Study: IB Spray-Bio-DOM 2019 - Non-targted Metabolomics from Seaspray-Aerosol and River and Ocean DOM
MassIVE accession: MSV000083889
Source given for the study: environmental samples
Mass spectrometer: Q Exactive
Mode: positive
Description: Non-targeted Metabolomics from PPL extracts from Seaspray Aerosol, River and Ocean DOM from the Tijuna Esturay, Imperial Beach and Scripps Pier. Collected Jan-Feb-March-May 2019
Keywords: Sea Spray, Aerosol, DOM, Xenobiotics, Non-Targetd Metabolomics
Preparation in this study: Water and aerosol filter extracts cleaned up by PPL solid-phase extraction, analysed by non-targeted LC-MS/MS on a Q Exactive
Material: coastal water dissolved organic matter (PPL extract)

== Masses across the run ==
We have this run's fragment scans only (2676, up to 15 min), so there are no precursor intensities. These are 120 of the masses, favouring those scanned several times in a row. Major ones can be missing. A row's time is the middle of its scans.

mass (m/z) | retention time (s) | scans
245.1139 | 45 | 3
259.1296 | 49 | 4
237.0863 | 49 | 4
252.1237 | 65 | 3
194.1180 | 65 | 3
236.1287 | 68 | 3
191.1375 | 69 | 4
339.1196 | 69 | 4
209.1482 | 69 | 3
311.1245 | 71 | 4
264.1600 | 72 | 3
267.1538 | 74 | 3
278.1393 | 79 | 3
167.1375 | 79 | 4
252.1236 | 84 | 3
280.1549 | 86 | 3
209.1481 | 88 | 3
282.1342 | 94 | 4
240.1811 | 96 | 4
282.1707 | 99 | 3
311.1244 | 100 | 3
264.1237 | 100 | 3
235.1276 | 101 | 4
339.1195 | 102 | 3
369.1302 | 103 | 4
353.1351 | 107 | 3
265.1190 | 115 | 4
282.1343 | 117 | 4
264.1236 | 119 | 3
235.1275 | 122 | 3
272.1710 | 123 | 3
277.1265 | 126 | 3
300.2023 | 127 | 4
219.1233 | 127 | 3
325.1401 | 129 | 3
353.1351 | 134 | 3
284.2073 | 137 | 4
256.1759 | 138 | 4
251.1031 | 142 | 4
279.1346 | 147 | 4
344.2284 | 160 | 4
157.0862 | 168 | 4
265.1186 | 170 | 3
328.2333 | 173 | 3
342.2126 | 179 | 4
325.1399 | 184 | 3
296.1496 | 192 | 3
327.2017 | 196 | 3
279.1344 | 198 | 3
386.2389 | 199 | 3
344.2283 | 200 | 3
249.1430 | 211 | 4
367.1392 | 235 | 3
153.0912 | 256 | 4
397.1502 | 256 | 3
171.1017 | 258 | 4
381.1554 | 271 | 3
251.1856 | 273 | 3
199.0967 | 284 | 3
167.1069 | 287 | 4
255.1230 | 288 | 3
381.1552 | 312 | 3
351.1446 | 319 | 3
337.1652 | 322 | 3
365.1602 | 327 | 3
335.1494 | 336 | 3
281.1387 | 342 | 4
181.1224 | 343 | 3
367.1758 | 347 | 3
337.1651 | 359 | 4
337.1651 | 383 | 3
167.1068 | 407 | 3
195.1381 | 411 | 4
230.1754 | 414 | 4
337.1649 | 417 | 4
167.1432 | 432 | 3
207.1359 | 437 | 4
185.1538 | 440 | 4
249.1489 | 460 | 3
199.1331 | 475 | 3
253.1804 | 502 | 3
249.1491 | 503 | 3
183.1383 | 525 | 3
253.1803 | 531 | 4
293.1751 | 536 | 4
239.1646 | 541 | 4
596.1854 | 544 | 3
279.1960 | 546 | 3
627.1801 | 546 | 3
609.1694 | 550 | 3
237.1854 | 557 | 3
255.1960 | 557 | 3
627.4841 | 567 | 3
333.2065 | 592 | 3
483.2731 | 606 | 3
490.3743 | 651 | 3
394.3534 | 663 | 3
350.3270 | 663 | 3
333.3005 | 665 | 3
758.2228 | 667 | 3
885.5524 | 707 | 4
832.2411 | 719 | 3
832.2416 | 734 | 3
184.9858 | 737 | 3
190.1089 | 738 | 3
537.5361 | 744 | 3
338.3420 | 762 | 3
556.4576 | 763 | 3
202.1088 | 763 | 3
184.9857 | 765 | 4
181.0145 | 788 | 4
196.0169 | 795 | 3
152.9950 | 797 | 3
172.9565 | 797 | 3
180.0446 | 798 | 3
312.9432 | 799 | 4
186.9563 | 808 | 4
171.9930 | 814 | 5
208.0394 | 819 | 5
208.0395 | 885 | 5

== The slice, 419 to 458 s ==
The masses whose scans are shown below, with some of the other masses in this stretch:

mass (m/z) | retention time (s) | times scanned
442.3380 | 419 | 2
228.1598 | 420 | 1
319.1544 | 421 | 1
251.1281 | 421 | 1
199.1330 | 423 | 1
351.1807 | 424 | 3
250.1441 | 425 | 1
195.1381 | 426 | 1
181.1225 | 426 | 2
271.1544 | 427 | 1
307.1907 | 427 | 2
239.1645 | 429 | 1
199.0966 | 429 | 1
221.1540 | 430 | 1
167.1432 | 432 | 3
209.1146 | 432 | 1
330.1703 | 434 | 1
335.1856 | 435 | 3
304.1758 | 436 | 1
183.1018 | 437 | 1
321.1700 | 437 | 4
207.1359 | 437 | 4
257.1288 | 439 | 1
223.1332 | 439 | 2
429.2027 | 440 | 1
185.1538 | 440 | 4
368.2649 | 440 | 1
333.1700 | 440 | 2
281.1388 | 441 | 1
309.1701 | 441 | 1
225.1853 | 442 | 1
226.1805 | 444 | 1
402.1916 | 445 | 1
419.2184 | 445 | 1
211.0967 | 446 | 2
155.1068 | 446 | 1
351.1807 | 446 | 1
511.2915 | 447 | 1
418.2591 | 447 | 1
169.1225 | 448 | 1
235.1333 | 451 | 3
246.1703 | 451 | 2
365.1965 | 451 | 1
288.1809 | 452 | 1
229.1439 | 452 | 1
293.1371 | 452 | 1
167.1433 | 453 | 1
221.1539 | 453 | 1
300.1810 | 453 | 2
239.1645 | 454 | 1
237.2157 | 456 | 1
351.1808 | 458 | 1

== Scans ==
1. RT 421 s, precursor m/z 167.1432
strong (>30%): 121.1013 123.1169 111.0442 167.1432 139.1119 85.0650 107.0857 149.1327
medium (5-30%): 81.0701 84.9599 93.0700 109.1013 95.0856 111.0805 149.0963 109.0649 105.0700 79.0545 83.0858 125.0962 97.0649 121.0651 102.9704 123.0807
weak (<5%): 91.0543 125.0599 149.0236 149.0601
The ion is C11H19O+.
Assigned peaks:
79.0545 C6H7+
81.0701 C6H9+
83.0858 C6H11+
85.0650 C5H9O+
91.0543 C7H7+
93.0700 C7H9+
95.0856 C7H11+
97.0649 C6H9O+
105.0700 C8H9+
107.0857 C8H11+
109.0649 C7H9O+
109.1013 C8H13+
111.0805 C7H11O+
123.1169 C9H15+
125.0962 C8H13O+
139.1119 C9H15O+
149.1327 C11H17+
167.1432 C11H19O+ (precursor)

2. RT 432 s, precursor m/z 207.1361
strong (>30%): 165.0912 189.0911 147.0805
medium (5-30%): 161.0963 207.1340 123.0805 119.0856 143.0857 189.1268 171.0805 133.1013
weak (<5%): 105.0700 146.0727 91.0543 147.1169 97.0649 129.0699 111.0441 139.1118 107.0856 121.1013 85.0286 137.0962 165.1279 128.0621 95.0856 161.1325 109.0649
The ion is C11H20NaO2+. Another ion of the same compound would help confirm this. Much of the strong signal is not assigned to this ion.

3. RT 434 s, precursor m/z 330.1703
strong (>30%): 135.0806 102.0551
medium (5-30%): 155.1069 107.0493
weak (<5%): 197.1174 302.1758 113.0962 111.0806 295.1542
Likely formula C19H23NO4 ([M+H]+, ion C19H24NO4+). Class: Benzene and substituted derivatives.
Assigned peaks:
102.0551 C4H8NO2+
107.0493 C7H7O+
135.0806 C9H11O+
155.1069 C9H15O2+
197.1174 C11H17O3+
Structure candidates for C19H23NO4 [M+H]+, most likely first:
CC(C)(c1ccc(O)cc1)c1ccc(OCC(O)CNC=O)cc1 (in silico): 20%
something else: 80%

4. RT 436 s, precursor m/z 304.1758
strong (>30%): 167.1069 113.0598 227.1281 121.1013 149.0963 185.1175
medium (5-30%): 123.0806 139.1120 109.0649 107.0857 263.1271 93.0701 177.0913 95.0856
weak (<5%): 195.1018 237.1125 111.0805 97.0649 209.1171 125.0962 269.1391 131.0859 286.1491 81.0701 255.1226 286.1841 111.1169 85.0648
Likely formula C14H22O6 ([M+NH4]+, ion C14H26NO6+).
Assigned peaks:
93.0701 C7H9+
95.0856 C7H11+
107.0857 C8H11+
109.0649 C7H9O+
113.0598 C6H9O2+
139.1120 C9H15O+
149.0963 C10H13O+
167.1069 C10H15O2+
177.0913 C11H13O2+
185.1175 C10H17O3+
195.1018 C11H15O3+
227.1281 C12H19O4+
237.1125 C13H17O4+

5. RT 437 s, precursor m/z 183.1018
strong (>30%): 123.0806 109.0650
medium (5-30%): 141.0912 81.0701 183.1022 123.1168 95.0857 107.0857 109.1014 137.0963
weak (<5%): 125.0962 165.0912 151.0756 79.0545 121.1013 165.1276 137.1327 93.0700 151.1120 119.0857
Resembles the [M+H]+ spectrum of 2-Methyl-5-(prop-1-en-2-yl)cyclohex-3-enone (C=C(C)C1C=CC(C)C(=O)C1, m/z 151.1117); the precursor differs by +O2. (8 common, 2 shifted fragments) Ion C10H15O3+, neutral C10H14O3. Likely change: two more oxygens. The formula is firmer than the structure.
Assigned peaks:
81.0701 C6H9+
93.0700 C7H9+
95.0857 C7H11+
107.0857 C8H11+
109.0650 C7H9O+
109.1014 C8H13+
141.0912 C8H13O2+
165.0912 C10H13O2+
183.1022 C10H15O3+ (precursor)

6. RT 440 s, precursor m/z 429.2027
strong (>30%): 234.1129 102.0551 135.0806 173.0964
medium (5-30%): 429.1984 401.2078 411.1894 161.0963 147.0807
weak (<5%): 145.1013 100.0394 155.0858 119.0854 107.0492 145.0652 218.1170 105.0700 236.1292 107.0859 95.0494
Likely formula C23H28N2O6 ([M+H]+, ion C23H29N2O6+).
Assigned peaks:
100.0394 C4H6NO2+
102.0551 C4H8NO2+
135.0806 C9H11O+
145.1013 C11H13+
147.0807 C10H11O+
161.0963 C11H13O+
173.0964 C12H13O+
234.1129 C13H16NO3+
401.2078 C22H29N2O5+
429.1984 C23H29N2O6+ (precursor)
Structure candidates for C23H28N2O6 [M+H]+, most likely first:
CC(C)(c1ccc(OCC(O)CNC=O)cc1)c1ccc(OCC2CNC(=O)O2)cc1 (in silico): 15%
something else: 85%

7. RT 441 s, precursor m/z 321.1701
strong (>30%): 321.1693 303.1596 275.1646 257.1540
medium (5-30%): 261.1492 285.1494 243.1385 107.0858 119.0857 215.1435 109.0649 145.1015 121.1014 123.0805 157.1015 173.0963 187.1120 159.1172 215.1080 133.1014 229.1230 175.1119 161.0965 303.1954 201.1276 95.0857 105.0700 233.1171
Likely formula C18H24O5 ([M+H]+, ion C18H25O5+).
Assigned peaks:
95.0857 C7H11+
105.0700 C8H9+
107.0858 C8H11+
109.0649 C7H9O+
119.0857 C9H11+
133.1014 C10H13+
145.1015 C11H13+
157.1015 C12H13+
159.1172 C12H15+
161.0965 C11H13O+
173.0963 C12H13O+
175.1119 C12H15O+
187.1120 C13H15O+
201.1276 C14H17O+
215.1080 C14H15O2+
215.1435 C15H19O+
229.1230 C15H17O2+
233.1171 C14H17O3+
243.1385 C16H19O2+
257.1540 C17H21O2+
261.1492 C16H21O3+
275.1646 C17H23O3+
285.1494 C18H21O3+
303.1596 C18H23O4+
321.1693 C18H25O5+ (precursor)

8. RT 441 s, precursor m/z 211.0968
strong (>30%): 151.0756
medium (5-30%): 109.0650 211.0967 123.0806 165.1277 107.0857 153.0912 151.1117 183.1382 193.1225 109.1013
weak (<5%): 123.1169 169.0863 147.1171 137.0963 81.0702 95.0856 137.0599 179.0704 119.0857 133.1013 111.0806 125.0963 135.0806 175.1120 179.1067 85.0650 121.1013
Likely formula C11H14O4 ([M+H]+, ion C11H15O4+).
Assigned peaks:
107.0857 C8H11+
109.0650 C7H9O+
109.1013 C8H13+
123.1169 C9H15+
151.0756 C9H11O2+
153.0912 C9H13O2+
169.0863 C9H13O3+
211.0967 C11H15O4+ (precursor)

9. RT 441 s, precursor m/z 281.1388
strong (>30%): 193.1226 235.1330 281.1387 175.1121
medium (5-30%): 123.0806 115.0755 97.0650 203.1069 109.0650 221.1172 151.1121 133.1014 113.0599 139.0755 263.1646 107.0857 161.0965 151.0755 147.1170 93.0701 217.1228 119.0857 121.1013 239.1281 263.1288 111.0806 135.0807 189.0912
Likely formula C15H20O5 ([M+H]+, ion C15H21O5+).
Assigned peaks:
93.0701 C7H9+
97.0650 C6H9O+
107.0857 C8H11+
109.0650 C7H9O+
111.0806 C7H11O+
113.0599 C6H9O2+
115.0755 C6H11O2+
119.0857 C9H11+
133.1014 C10H13+
135.0807 C9H11O+
139.0755 C8H11O2+
147.1170 C11H15+
151.0755 C9H11O2+
151.1121 C10H15O+
161.0965 C11H13O+
175.1121 C12H15O+
189.0912 C12H13O2+
193.1226 C12H17O2+
203.1069 C13H15O2+
217.1228 C14H17O2+
221.1172 C13H17O3+
235.1330 C14H19O3+
239.1281 C13H19O4+
263.1288 C15H19O4+
281.1387 C15H21O5+ (precursor)

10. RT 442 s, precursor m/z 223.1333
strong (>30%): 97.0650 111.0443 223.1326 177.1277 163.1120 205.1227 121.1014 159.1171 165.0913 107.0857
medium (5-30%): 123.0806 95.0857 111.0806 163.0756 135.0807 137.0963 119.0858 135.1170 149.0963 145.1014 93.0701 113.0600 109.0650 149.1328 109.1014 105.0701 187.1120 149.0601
The ion is C13H19O3+.
Assigned peaks:
93.0701 C7H9+
95.0857 C7H11+
97.0650 C6H9O+
105.0701 C8H9+
107.0857 C8H11+
109.0650 C7H9O+
109.1014 C8H13+
111.0443 C6H7O2+
111.0806 C7H11O+
113.0600 C6H9O2+
119.0858 C9H11+
135.0807 C9H11O+
135.1170 C10H15+
137.0963 C9H13O+
145.1014 C11H13+
149.0601 C9H9O2+
149.0963 C10H13O+
149.1328 C11H17+
159.1171 C12H15+
163.0756 C10H11O2+
163.1120 C11H15O+
165.0913 C10H13O2+
177.1277 C12H17O+
187.1120 C13H15O+
205.1227 C13H17O2+
223.1326 C13H19O3+ (precursor)

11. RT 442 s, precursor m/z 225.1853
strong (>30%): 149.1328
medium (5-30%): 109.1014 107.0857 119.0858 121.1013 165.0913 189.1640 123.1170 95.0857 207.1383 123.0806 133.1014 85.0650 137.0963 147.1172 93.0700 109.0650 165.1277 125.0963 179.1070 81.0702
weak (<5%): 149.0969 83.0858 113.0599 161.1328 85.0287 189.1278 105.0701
Likely formula C14H24O2 ([M+H]+, ion C14H25O2+).
Assigned peaks:
81.0702 C6H9+
83.0858 C6H11+
85.0287 C4H5O2+
85.0650 C5H9O+
93.0700 C7H9+
95.0857 C7H11+
107.0857 C8H11+
109.0650 C7H9O+
109.1014 C8H13+
113.0599 C6H9O2+
119.0858 C9H11+
123.1170 C9H15+
125.0963 C8H13O+
137.0963 C9H13O+
147.1172 C11H15+
149.1328 C11H17+
161.1328 C12H17+
165.1277 C11H17O+
189.1640 C14H21+

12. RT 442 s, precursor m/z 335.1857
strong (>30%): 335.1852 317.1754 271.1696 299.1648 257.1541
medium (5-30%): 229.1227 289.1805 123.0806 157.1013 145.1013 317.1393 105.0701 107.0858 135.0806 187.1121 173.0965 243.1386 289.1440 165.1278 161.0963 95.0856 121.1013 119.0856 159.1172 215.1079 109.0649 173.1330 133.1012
The ion is C19H27O5+.
Assigned peaks:
95.0856 C7H11+
105.0701 C8H9+
107.0858 C8H11+
109.0649 C7H9O+
119.0856 C9H11+
133.1012 C10H13+
135.0806 C9H11O+
145.1013 C11H13+
157.1013 C12H13+
159.1172 C12H15+
161.0963 C11H13O+
165.1278 C11H17O+
173.0965 C12H13O+
173.1330 C13H17+
187.1121 C13H15O+
215.1079 C14H15O2+
229.1227 C15H17O2+
243.1386 C16H19O2+
257.1541 C17H21O2+
271.1696 C18H23O2+
289.1440 C17H21O4+
289.1805 C18H25O3+
299.1648 C19H23O3+
317.1754 C19H25O4+
335.1852 C19H27O5+ (precursor)

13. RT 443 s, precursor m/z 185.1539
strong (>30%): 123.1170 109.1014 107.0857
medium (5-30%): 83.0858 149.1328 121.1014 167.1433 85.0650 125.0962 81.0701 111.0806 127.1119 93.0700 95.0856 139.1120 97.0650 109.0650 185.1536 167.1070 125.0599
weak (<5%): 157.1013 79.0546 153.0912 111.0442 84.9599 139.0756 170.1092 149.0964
Formula C11H20O2, ion [M+H]+. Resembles delta-Undecalactone (CCCCCCC1CCCC(=O)O1) but not peak for peak; possibly an isomer. Belongs to Lactones.
Assigned peaks:
81.0701 C6H9+
83.0858 C6H11+
93.0700 C7H9+
95.0856 C7H11+
97.0650 C6H9O+
107.0857 C8H11+
109.1014 C8H13+
111.0806 C7H11O+
123.1170 C9H15+
125.0962 C8H13O+
149.1328 C11H17+
167.1433 C11H19O+
185.1536 C11H21O2+ (precursor)

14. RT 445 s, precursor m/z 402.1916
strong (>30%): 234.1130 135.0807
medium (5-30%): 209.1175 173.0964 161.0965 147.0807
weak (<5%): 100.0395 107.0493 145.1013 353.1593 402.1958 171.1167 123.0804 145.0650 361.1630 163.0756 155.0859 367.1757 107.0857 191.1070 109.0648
The ion is C22H28NO6+. Class: Benzene and substituted derivatives.
Assigned peaks:
100.0395 C4H6NO2+
107.0493 C7H7O+
135.0807 C9H11O+
147.0807 C10H11O+
161.0965 C11H13O+
173.0964 C12H13O+
209.1175 C12H17O3+
234.1130 C13H16NO3+
402.1958 C22H28NO6+ (precursor)

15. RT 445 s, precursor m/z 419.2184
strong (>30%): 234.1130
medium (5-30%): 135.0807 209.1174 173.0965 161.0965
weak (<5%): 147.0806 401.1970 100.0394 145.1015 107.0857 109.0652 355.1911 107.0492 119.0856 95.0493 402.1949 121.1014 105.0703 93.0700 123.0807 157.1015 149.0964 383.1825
Likely formula C22H27NO6 ([M+NH4]+, ion C22H31N2O6+). Class: Benzene and substituted derivatives.
Assigned peaks:
135.0807 C9H11O+
147.0806 C10H11O+
161.0965 C11H13O+
173.0965 C12H13O+
209.1174 C12H17O3+
234.1130 C13H16NO3+
Structure candidates for C22H27NO6 [M+NH4]+, most likely first:
CC(C)(c1ccc(OCC(O)CO)cc1)c1ccc(OCC2CNC(=O)O2)cc1 (in silico): 19%
something else: 81%

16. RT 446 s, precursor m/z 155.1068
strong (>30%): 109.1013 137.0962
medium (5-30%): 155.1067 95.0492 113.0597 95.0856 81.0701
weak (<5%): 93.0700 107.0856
Likely formula C9H14O2 ([M+H]+, ion C9H15O2+).
Assigned peaks:
81.0701 C6H9+
95.0492 C6H7O+
95.0856 C7H11+
109.1013 C8H13+
113.0597 C6H9O2+
137.0962 C9H13O+
155.1067 C9H15O2+ (precursor)
Structure candidates for C9H14O2 [M+H]+, most likely first:
2-nonen-4-olide, CCCCCC1C=CC(=O)O1: 26%
2-butan-2-yl-2,3-dihydropyran-6-one, CCC(C)C1CC=CC(=O)O1: 5%
2-butyl-3-methyl-2H-furan-5-one, CCCCC1OC(=O)C=C1C: 3%
something else: 66%

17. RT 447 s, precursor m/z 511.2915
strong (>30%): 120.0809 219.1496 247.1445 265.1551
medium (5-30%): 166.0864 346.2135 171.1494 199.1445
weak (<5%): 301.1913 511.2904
Tentatively Bilaid A, CC(C)C(NC(=O)C(N)Cc1ccccc1)C(=O)NC(C(=O)NC(Cc1ccccc1)C(=O)O)C(C)C or a related isomer (C28H38N4O5, [M+H]+).
Assigned peaks:
120.0809 C8H10N+
166.0864 C9H12NO2+
171.1494 C9H19N2O+
199.1445 C10H19N2O2+
219.1496 C13H19N2O+
247.1445 C14H19N2O2+
265.1551 C14H21N2O3+
346.2135 C19H28N3O3+
511.2904 C28H39N4O5+ (precursor)

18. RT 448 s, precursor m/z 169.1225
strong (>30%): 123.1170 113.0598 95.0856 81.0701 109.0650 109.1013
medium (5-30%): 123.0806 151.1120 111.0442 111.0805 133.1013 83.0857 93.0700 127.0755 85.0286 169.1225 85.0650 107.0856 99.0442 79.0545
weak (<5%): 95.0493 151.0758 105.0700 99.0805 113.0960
The ion is C10H17O2+.
Assigned peaks:
79.0545 C6H7+
81.0701 C6H9+
83.0857 C6H11+
85.0286 C4H5O2+
85.0650 C5H9O+
93.0700 C7H9+
95.0493 C6H7O+
95.0856 C7H11+
99.0442 C5H7O2+
107.0856 C8H11+
109.0650 C7H9O+
109.1013 C8H13+
111.0442 C6H7O2+
111.0805 C7H11O+
113.0598 C6H9O2+
123.1170 C9H15+
127.0755 C7H11O2+
133.1013 C10H13+
151.1120 C10H15O+
169.1225 C10H17O2+ (precursor)

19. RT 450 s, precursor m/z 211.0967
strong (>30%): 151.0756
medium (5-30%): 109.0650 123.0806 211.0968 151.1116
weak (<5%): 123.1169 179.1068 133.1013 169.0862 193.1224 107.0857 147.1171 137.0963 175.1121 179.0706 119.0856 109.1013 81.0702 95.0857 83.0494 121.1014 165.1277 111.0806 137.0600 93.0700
Likely formula C11H14O4 ([M+H]+, ion C11H15O4+).
Assigned peaks:
109.0650 C7H9O+
123.1169 C9H15+
151.0756 C9H11O2+
211.0968 C11H15O4+ (precursor)

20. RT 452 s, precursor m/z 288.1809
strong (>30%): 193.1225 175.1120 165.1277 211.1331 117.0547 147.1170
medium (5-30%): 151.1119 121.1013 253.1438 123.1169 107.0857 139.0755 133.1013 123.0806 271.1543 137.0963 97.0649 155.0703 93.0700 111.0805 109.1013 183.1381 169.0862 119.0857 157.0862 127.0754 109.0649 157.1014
Level 3: related to the [M+H]+ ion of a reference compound, NC(CCCCCC(=O)O)CCCCC(=O)O, with +C2H2O (+42.0106 Da). (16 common, 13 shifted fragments) Likely C14H25NO5, observed as [M+H]+. The formula is firmer than the structure.
Assigned peaks:
93.0700 C7H9+
97.0649 C6H9O+
107.0857 C8H11+
109.0649 C7H9O+
109.1013 C8H13+
111.0805 C7H11O+
119.0857 C9H11+
123.1169 C9H15+
127.0754 C7H11O2+
133.1013 C10H13+
137.0963 C9H13O+
139.0755 C8H11O2+
147.1170 C11H15+
151.1119 C10H15O+
155.0703 C8H11O3+
157.1014 C12H13+
165.1277 C11H17O+
169.0862 C9H13O3+
175.1120 C12H15O+
193.1225 C12H17O2+
211.1331 C12H19O3+
253.1438 C14H21O4+
271.1543 C14H23O5+

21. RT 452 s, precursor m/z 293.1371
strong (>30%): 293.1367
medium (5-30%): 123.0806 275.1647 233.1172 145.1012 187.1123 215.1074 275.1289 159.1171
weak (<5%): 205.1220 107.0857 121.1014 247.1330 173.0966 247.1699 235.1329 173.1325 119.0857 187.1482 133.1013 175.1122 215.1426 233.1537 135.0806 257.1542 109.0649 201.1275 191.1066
The ion is C14H22NaO5+. Another ion of the same compound would help confirm this.
Assigned peaks:
107.0857 C8H11+
109.0649 C7H9O+
119.0857 C9H11+
133.1013 C10H13+
135.0806 C9H11O+
145.1012 C11H13+
159.1171 C12H15+
173.0966 C12H13O+
173.1325 C13H17+
175.1122 C12H15O+
187.1123 C13H15O+
191.1066 C12H15O2+
201.1275 C14H17O+
205.1220 C13H17O2+
215.1074 C14H15O2+
233.1172 C14H17O3+
235.1329 C14H19O3+
293.1367 C14H22NaO5+ (precursor)

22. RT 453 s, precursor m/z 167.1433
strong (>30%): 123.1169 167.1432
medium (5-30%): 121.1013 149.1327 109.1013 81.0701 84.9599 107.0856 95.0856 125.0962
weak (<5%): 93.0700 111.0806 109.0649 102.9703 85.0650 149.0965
The ion is C11H19O+.
Assigned peaks:
81.0701 C6H9+
95.0856 C7H11+
107.0856 C8H11+
109.1013 C8H13+
123.1169 C9H15+
125.0962 C8H13O+
149.1327 C11H17+
167.1432 C11H19O+ (precursor)

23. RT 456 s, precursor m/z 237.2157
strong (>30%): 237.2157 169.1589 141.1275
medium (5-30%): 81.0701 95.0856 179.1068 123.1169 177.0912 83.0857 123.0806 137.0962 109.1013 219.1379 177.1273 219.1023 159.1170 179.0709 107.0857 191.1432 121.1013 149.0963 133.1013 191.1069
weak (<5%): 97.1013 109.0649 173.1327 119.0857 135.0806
No annotation.

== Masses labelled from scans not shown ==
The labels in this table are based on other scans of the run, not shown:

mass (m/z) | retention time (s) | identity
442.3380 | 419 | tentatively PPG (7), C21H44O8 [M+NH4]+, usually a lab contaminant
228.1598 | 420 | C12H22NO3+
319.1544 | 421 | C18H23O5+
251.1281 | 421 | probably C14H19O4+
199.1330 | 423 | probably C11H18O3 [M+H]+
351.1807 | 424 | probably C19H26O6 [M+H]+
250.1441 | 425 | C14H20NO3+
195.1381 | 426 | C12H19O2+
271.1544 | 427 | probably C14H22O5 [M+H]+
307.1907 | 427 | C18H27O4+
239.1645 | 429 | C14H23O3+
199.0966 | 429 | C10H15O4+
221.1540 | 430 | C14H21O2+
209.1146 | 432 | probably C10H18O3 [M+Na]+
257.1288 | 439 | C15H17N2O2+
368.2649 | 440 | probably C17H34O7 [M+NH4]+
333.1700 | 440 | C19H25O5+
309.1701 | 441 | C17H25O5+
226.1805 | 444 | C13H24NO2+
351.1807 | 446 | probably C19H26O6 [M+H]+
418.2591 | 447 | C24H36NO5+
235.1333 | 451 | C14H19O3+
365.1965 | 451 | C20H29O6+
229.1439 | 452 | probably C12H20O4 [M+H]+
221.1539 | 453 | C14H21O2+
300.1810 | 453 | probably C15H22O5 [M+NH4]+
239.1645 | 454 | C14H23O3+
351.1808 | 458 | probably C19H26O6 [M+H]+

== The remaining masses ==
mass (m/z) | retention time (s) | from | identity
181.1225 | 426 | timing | probably [M+H-H2O]+ of the molecule that gives 199.1330 (C11H18O3)
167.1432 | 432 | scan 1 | C11H19O+
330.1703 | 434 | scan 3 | probably C19H23NO4 [M+H]+
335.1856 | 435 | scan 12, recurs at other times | C19H27O5+ (perhaps background, or a peak's tail)
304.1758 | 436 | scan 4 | probably C14H22O6 [M+NH4]+
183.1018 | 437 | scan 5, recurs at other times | probably C10H14O3 [M+H]+ (perhaps background, or a peak's tail)
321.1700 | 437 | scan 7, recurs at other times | probably C18H24O5 [M+H]+ (perhaps background, or a peak's tail)
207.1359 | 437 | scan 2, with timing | probably [M+Na]+ of the molecule that gives 185.1538 (tentatively delta-Undecalactone or an isomer)
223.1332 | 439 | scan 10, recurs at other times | C13H19O3+ (perhaps background, or a peak's tail)
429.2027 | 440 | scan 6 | probably C23H28N2O6 [M+H]+
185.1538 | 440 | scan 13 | tentatively delta-Undecalactone or an isomer, C11H20O2 [M+H]+
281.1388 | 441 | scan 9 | probably C15H20O5 [M+H]+
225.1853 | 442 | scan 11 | probably C14H24O2 [M+H]+
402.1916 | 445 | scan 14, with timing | probably [M+H]+ of the molecule that gives 419.2184 (C22H27NO6)
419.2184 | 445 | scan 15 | probably C22H27NO6 [M+NH4]+
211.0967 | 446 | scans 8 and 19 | probably C11H14O4 [M+H]+
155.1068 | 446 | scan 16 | probably C9H14O2 [M+H]+
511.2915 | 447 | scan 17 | tentatively Bilaid A or an isomer, C28H38N4O5 [M+H]+
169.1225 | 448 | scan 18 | C10H17O2+
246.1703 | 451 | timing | probably [M+NH4]+ of the molecule that gives 229.1439 (C12H20O4)
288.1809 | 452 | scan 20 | probably C14H25NO5 [M+H]+
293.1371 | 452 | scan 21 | probably C14H22NaO5+
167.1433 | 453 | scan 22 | C11H19O+
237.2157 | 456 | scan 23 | unknown

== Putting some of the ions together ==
- At 423 s, 2 masses probably come from one molecule, C11H18O3: 199.1330 [M+H]+ and 181.1225 [M+H-H2O]+.
- At 440 s, 2 masses probably come from one molecule, tentatively delta-Undecalactone or an isomer (C11H20O2): 185.1538 [M+H]+ and 207.1359 [M+Na]+.
- At 445 s, 2 masses probably come from one molecule, C22H27NO6: 419.2184 [M+NH4]+ and 402.1916 [M+H]+.
- At 452 s, 2 masses probably come from one molecule, C12H20O4: 229.1439 [M+H]+ and 246.1703 [M+NH4]+.